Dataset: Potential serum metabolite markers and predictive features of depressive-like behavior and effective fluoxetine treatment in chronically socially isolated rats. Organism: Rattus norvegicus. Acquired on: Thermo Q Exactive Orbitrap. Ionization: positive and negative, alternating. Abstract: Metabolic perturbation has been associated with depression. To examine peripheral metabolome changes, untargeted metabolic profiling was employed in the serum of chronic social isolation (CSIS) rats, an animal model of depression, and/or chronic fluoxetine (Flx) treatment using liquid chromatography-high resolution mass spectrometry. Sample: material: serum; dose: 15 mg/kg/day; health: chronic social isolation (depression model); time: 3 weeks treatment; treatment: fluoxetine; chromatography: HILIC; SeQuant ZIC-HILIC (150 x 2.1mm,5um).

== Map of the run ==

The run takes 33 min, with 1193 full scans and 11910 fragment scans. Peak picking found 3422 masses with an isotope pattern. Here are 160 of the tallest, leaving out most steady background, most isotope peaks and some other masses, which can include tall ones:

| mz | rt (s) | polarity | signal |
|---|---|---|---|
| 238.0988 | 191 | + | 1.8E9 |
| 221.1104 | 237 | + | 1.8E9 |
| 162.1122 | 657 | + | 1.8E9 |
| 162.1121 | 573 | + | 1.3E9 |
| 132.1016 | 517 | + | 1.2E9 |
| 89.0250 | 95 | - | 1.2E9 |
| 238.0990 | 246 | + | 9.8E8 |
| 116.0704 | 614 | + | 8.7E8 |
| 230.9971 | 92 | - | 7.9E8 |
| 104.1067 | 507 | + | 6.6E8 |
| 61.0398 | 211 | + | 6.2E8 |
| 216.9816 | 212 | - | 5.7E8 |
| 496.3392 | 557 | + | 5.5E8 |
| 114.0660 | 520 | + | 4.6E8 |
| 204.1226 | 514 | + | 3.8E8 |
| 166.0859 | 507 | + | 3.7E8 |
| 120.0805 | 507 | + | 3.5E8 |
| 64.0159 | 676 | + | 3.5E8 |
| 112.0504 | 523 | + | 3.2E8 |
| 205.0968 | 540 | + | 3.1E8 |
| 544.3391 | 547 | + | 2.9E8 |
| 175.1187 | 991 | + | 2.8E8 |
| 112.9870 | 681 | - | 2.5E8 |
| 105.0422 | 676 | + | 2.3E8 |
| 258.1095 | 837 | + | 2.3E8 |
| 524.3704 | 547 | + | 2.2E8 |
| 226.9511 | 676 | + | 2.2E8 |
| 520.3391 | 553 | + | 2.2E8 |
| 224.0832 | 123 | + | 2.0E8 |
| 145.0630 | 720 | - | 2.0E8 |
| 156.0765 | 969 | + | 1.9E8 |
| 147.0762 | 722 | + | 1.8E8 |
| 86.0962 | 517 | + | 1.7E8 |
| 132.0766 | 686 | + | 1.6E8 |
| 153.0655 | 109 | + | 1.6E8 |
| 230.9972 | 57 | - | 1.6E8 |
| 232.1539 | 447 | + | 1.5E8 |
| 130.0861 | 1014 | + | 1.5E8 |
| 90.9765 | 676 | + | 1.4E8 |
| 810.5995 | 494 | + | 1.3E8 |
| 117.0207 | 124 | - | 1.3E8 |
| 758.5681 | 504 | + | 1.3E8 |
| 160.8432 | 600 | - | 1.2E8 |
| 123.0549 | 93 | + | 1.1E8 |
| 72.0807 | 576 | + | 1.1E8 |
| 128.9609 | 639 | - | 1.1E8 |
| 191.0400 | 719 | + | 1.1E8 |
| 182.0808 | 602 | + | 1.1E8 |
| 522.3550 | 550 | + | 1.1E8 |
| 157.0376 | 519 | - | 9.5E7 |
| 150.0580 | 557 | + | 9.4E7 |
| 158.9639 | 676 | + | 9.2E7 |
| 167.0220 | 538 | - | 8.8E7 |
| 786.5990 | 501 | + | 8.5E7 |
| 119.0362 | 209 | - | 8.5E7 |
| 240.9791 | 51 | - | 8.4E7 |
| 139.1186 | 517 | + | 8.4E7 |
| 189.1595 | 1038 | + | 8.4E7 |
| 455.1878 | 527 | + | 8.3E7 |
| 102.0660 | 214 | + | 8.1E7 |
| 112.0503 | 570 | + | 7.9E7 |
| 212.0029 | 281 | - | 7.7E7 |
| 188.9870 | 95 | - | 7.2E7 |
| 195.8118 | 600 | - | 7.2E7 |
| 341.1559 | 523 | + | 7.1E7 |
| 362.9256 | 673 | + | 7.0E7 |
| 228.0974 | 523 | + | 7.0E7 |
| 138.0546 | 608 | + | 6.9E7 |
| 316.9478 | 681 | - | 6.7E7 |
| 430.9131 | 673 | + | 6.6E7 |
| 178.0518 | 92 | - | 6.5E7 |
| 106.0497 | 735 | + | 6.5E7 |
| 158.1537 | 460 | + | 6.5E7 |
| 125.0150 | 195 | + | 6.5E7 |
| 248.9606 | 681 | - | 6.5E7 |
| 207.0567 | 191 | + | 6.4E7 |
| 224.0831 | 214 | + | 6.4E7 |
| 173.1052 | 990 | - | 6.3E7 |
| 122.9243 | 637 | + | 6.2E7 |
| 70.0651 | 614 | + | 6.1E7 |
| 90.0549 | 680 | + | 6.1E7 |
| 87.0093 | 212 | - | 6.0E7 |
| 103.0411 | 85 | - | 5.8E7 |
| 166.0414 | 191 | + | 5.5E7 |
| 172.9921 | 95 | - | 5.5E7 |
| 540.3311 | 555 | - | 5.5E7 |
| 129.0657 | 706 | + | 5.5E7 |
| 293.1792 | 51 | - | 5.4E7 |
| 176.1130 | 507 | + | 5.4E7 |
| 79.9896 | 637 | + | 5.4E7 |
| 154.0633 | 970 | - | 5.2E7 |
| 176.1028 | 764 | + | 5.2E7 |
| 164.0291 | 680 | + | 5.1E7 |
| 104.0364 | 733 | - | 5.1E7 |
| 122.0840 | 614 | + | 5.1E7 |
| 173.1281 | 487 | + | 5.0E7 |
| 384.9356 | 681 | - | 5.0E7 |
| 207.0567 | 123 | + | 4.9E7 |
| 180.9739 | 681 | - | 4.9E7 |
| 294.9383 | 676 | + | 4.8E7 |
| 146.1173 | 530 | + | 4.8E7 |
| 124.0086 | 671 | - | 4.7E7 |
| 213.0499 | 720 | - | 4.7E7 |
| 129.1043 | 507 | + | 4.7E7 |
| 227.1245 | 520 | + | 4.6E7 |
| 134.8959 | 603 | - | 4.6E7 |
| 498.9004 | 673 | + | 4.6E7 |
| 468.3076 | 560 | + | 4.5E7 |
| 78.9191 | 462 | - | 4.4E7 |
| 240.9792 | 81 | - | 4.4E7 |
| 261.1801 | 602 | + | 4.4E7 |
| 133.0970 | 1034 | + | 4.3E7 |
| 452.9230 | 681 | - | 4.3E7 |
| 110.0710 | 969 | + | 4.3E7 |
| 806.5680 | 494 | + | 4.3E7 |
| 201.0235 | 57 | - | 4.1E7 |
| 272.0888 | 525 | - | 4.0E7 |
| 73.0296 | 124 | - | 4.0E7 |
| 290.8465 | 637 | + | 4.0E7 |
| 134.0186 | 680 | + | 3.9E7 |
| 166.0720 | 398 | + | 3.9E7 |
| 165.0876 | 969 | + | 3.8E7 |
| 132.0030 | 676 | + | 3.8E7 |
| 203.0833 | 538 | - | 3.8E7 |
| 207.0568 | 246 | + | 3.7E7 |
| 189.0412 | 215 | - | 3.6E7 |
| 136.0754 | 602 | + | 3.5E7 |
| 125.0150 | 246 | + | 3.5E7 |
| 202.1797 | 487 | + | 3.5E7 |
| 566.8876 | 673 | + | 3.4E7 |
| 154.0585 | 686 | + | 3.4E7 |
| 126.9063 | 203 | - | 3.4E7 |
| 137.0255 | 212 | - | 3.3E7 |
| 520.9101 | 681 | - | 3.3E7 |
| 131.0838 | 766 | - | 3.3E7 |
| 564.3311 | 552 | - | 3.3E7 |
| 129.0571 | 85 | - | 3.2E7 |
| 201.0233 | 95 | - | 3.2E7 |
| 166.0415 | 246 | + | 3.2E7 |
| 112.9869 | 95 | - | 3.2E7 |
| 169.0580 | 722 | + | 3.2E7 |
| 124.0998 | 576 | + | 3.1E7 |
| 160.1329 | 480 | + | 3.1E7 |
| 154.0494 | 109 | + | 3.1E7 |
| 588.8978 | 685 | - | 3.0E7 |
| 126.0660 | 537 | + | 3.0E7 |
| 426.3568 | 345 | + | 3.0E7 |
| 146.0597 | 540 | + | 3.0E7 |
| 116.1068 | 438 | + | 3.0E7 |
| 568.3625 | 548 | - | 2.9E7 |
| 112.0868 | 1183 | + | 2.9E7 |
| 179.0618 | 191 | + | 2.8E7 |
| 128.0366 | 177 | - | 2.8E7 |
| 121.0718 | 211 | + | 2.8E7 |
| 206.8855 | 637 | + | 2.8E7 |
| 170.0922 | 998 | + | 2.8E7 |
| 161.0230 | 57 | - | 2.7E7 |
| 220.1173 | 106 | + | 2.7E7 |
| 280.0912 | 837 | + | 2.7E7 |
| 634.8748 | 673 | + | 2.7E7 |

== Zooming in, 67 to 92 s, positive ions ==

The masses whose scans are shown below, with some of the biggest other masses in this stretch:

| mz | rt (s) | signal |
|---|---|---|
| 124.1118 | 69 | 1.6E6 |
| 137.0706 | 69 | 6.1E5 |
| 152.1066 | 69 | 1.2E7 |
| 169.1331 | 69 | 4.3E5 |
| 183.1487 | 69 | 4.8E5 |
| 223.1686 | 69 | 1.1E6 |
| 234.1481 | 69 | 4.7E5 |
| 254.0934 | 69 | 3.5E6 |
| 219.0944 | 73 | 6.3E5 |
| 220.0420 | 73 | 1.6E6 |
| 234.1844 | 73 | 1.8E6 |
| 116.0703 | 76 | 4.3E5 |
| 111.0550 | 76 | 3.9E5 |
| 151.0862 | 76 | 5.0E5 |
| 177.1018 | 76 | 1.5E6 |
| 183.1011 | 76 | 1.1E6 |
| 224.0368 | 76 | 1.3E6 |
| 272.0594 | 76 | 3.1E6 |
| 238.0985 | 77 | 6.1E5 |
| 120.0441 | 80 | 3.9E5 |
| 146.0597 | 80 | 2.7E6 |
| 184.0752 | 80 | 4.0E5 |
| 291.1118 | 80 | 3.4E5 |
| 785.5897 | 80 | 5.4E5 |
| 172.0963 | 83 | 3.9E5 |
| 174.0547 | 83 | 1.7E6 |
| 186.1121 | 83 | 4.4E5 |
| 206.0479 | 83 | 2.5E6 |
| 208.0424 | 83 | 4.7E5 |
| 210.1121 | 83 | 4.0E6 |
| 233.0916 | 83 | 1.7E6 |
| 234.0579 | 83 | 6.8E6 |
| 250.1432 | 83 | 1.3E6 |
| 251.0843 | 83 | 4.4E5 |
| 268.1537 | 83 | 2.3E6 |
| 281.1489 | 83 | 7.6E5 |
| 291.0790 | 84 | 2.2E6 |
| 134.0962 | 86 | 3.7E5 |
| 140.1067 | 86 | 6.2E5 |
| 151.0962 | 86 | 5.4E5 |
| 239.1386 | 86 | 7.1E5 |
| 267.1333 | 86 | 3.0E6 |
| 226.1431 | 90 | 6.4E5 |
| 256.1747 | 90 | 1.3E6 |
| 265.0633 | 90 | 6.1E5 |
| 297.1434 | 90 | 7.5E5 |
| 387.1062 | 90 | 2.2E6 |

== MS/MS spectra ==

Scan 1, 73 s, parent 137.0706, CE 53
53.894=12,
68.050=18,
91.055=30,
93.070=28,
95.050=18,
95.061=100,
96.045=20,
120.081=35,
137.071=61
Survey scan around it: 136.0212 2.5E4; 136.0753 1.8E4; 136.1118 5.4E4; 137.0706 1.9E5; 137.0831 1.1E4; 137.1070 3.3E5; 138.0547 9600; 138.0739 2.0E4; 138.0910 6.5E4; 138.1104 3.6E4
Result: Ion formula C7H9N2O+; adduct and structure open.

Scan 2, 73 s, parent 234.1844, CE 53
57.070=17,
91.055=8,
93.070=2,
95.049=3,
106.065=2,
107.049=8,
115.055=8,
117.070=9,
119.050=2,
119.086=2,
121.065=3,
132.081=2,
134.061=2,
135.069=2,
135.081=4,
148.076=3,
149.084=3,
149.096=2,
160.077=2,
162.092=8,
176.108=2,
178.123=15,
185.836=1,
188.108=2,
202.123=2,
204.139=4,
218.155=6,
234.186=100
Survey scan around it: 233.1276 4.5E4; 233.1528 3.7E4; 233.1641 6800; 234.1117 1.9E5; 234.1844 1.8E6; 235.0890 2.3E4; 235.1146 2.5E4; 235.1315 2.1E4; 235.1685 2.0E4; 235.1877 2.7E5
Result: C15H24NO+; most likely C15H23NO as [M+H]+. No structure assigned.
Ranked candidates for C15H23NO [M+H]+:
  2,6-ditert-butyl-4-methanimidoylphenol, CC(C)(C)c1cc(C=N)cc(C(C)(C)C)c1O (0.14)
  none of these (0.86)

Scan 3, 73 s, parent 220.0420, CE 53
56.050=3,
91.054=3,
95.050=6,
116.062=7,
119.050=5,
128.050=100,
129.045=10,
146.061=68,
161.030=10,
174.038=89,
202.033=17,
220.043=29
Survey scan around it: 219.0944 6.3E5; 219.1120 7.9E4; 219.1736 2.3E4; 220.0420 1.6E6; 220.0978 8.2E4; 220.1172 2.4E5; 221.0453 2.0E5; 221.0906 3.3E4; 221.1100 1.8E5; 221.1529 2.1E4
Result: Ion formula C11H10NO2S+; adduct and structure open.

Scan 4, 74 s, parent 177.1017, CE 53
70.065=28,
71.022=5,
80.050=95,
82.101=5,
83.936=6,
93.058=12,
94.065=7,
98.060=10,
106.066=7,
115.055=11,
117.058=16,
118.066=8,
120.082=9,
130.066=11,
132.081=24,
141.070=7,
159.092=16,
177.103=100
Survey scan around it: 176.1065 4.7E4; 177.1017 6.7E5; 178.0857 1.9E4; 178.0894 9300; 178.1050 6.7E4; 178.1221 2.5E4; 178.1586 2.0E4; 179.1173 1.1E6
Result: Tentative: N-Formylnornicotine (C10H12N2O, [M+H]+), C1CCN(C=O)C1c1cccnc1, or a close isomer. (Pyridines and derivatives)

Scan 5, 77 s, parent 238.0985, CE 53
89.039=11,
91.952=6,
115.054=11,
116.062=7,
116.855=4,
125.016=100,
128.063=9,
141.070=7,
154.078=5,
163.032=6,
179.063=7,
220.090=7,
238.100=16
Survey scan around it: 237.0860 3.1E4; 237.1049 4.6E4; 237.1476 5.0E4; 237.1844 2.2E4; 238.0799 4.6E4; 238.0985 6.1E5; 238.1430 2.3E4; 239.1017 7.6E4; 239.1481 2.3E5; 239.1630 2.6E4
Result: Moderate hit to Ketamine, CNC1(c2ccccc2Cl)CCCCC1=O; C13H16ClNO as [M+H]+. The formula is firmer than the structure. Belongs to Benzene and substituted derivatives.

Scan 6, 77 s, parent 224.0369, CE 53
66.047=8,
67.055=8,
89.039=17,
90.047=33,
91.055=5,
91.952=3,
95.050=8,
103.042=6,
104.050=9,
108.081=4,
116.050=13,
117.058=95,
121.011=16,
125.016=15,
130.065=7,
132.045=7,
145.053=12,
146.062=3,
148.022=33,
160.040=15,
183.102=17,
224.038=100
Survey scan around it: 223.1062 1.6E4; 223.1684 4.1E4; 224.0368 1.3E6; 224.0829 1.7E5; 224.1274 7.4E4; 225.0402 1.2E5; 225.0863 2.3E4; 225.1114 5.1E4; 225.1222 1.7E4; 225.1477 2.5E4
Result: Tentative composition C10H10NO3S+.
Ranked candidates for C10H9NO3S [M+H]+:
  2-methylsulfonyl-1H-indole-3-carbaldehyde, CS(=O)(=O)c1[nH]c2ccccc2c1C=O (0.33)
  3-methylsulfonyl-1H-quinolin-4-one, CS(=O)(=O)c1c[nH]c2ccccc2c1=O (0.23)
  none of these (0.44)

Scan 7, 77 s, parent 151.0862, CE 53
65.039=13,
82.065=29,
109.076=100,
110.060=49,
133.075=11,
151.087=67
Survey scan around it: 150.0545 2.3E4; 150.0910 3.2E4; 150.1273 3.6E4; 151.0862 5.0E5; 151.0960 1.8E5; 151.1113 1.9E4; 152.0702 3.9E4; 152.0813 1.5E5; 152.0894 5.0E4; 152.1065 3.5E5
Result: Ion formula C8H11N2O+; adduct and structure open.

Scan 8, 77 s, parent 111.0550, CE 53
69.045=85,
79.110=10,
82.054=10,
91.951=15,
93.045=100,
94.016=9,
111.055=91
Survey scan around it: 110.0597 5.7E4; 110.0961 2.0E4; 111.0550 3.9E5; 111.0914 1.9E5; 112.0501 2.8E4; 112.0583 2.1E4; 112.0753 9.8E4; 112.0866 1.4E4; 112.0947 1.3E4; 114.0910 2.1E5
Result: C5H7N2O+; most likely C5H6N2O as [M+H]+. No structure assigned. Class: Organooxygen compounds.
Ranked candidates for C5H6N2O [M+H]+:
  1-(1H-imidazol-5-yl)ethanone, CC(=O)c1cnc[nH]1 (0.16)
  1-(1H-pyrazol-5-yl)ethanone, CC(=O)c1ccn[nH]1 (0.13)
  1-(2H-imidazol-2-yl)ethanone, CC(=O)C1N=CC=N1 (0.06)
  none of these (0.65)

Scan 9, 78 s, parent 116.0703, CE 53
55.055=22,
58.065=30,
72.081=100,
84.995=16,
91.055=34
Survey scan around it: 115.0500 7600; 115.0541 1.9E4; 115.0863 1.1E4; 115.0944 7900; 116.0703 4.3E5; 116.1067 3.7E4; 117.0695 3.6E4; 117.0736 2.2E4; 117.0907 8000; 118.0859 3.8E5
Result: Ion formula C5H10NO2+; adduct and structure open.
Ranked candidates for C5H9NO2 [M+H]+:
  but-1-en-2-ylcarbamic acid, C=C(CC)NC(=O)O (0.12)
  4,4-dimethyl-1,3-oxazolidin-2-one, CC1(C)COC(=O)N1 (0.08)
  none of these (0.80)

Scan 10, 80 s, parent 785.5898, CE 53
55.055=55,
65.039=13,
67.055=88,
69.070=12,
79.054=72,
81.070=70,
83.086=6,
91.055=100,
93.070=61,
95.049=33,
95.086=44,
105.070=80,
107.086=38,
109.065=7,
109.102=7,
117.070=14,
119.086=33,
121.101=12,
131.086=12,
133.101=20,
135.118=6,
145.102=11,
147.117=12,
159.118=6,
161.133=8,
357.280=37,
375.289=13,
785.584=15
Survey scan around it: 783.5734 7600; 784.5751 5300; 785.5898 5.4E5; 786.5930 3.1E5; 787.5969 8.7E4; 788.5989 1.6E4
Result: Tentative composition C48H81O8+.
Ranked candidates for C24H40O4 [2M+H]+:
  Hyodeoxycholic acid, CC(CCC(=O)O)C1CCC2C3CC(O)C4CC(O)CCC4(C)C3CCC12C (0.10)
  ChenoDeoxyCholic acid, CC(CCC(=O)O)C1CCC2C3C(O)CC4CC(O)CCC4(C)C3CCC12C (0.09)
  CC(CCC(=O)O)C1CCC2C3CCC4CC(O)CCC4(C)C3C(O)CC12C (0.06)
  3beta,4beta-Dihydroxy-5beta-cholan-24-oic acid, CC(CCC(=O)O)C1CCC2C3CCC4C(O)C(O)CCC4(C)C3CCC12C (0.04)
  none of these (0.71)

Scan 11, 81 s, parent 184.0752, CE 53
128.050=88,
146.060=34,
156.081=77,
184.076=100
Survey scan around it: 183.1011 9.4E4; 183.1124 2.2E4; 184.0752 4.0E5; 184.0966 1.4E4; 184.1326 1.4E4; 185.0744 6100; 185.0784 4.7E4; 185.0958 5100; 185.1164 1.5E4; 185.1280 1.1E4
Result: Ion formula C12H10NO+; adduct and structure open.

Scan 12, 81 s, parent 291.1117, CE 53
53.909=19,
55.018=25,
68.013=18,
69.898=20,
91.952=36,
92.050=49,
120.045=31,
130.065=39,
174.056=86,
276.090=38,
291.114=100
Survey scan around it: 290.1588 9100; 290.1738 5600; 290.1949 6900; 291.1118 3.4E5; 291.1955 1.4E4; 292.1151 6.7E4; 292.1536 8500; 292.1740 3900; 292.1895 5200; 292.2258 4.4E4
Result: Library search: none. Candidate ion formulas, none certain: C18H15N2O2+ 0.55. If right, neutral C18H14N2O2, [M+H]+.

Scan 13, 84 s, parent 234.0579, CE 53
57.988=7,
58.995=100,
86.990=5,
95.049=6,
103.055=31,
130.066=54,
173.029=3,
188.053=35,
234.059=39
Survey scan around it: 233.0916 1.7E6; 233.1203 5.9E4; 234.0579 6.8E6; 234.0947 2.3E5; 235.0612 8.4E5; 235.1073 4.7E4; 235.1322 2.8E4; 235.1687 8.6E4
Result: C12H12NO2S+; most likely C12H11NO2S as [M+H]+. No structure assigned.
Ranked candidates for C12H11NO2S [M+H]+:
  O=C(O)C1CSC(C=Cc2ccccc2)=N1 (in silico) (0.11)
  none of these (0.89)

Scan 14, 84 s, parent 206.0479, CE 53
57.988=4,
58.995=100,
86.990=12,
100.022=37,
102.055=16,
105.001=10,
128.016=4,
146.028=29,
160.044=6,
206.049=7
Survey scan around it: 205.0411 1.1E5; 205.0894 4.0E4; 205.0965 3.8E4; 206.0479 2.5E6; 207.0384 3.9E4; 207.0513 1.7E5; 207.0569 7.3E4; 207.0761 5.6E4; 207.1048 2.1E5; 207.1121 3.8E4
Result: C7H12NO4S+; most likely C7H11NO4S as [M+H]+. No structure assigned. Class: Carboxylic acids and derivatives.
Ranked candidates for C7H11NO4S [M+H]+:
  COC(=O)C1(C)NC(C(=O)O)CS1 (in silico) (0.13)
  COC(=O)C1CSC(CC(=O)O)N1 (0.05)
  none of these (0.82)

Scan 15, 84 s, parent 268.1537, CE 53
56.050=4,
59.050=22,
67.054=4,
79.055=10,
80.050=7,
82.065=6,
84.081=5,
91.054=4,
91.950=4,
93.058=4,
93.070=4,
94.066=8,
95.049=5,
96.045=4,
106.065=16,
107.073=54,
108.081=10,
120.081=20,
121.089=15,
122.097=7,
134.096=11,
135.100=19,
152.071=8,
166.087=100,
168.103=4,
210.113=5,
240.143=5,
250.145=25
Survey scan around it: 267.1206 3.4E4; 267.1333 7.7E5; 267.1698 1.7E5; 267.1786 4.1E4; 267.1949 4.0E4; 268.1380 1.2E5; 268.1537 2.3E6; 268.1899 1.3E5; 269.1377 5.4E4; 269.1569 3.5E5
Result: Tentative composition C14H22NO4+. Another ion of the same compound would help confirm this.

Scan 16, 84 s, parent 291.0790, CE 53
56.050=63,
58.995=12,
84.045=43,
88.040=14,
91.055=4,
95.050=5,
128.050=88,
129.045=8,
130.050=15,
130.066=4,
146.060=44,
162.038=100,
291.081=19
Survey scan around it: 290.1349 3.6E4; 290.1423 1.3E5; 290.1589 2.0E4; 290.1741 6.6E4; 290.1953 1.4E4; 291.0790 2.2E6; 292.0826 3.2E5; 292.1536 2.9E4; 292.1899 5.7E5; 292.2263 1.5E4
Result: Best formula C14H14N2O3S as [M+H]+; not identified further.

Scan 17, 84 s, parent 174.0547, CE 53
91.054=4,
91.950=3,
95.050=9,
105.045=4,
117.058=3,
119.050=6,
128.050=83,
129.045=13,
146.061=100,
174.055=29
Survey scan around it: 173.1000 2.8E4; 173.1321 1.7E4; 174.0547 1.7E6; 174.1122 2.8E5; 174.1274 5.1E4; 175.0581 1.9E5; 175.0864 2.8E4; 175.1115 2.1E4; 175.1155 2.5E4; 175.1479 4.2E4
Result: Ion formula C10H8NO2+; adduct and structure open.

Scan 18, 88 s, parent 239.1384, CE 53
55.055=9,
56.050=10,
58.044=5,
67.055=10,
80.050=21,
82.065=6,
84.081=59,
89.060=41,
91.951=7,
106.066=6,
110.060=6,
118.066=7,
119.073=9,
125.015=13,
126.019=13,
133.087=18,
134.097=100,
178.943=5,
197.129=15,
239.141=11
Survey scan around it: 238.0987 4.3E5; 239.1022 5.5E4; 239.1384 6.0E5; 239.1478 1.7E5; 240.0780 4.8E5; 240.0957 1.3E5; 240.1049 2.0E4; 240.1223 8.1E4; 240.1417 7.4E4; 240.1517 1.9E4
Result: Ion formula C12H19N2O3+; adduct and structure open. Class: Carboxylic acids and derivatives.

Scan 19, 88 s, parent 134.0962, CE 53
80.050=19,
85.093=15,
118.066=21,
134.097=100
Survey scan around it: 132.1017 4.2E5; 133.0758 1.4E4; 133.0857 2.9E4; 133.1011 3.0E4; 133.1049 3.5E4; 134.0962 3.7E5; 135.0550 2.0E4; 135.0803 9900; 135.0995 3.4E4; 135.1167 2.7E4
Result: Appears at about the same time as scan 15, which has this ion among its fragments, so it may be a piece broken off in the ion source. Going by this scan only: Ion formula C9H12N+; adduct and structure open. May be an in-source fragment.

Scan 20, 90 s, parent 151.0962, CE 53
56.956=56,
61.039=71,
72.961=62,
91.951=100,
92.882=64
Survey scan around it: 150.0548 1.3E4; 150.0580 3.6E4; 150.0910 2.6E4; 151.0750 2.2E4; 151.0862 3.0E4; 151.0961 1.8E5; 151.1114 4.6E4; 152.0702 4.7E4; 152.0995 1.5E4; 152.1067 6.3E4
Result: C6H15O4+; most likely C6H14O4 as [M+H]+. No structure assigned. Much of the strong signal is not assigned to this ion.

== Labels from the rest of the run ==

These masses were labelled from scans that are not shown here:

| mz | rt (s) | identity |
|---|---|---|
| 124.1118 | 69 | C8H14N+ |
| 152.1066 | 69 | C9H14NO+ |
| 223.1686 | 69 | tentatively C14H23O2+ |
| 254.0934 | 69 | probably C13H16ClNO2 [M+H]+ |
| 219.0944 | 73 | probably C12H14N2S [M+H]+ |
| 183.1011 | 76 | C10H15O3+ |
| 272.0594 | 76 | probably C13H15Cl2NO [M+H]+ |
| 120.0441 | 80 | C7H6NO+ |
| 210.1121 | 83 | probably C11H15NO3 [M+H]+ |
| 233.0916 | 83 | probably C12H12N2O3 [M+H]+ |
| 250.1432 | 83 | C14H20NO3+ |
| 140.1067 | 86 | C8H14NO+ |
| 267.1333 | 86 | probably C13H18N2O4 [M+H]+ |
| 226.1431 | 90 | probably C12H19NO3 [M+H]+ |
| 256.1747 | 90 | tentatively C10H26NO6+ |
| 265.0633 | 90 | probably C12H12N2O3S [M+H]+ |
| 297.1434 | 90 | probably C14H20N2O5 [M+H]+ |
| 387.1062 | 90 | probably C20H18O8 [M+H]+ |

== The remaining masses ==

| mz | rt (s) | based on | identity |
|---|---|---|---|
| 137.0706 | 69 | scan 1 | C7H9N2O+ |
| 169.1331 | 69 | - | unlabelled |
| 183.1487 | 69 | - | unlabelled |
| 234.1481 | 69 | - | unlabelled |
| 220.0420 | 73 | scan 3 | C11H10NO2S+ |
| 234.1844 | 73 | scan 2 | probably C15H23NO [M+H]+ |
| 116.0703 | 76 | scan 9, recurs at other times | C5H10NO2+ (perhaps background, or a peak's tail) |
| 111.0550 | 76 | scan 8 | probably C5H6N2O [M+H]+ |
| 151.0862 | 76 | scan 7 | C8H11N2O+ |
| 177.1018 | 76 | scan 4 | tentatively N-Formylnornicotine or an isomer, C10H12N2O [M+H]+ |
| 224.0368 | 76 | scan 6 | tentatively C10H10NO3S+ |
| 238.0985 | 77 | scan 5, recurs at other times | tentatively Ketamine or an isomer, C13H16ClNO [M+H]+ (perhaps background, or a peak's tail) |
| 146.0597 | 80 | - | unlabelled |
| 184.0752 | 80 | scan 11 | C12H10NO+ |
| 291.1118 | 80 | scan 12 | unlabelled |
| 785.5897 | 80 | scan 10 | tentatively C48H81O8+ |
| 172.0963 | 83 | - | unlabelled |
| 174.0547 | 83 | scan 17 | C10H8NO2+ |
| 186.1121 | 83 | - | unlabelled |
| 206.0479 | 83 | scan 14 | probably C7H11NO4S [M+H]+ |
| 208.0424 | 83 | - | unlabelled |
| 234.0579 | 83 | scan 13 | probably C12H11NO2S [M+H]+ |
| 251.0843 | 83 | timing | probably [M+NH4]+ of the molecule that gives 234.0579 (C12H11NO2S) |
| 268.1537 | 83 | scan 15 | tentatively C14H22NO4+ |
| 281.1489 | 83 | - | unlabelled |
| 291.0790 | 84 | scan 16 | probably C14H14N2O3S [M+H]+ |
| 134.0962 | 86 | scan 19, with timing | C9H12N+, probably an in-source fragment of the molecule that gives 239.1386 (C12H19N2O3+) |
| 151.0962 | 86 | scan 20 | probably C6H14O4 [M+H]+ (the spectrum may be mixed) |
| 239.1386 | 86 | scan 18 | C12H19N2O3+ |

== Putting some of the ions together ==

- At 83 s, 2 masses probably come from one molecule, C12H11NO2S: 234.0579 [M+H]+ and 251.0843 [M+NH4]+.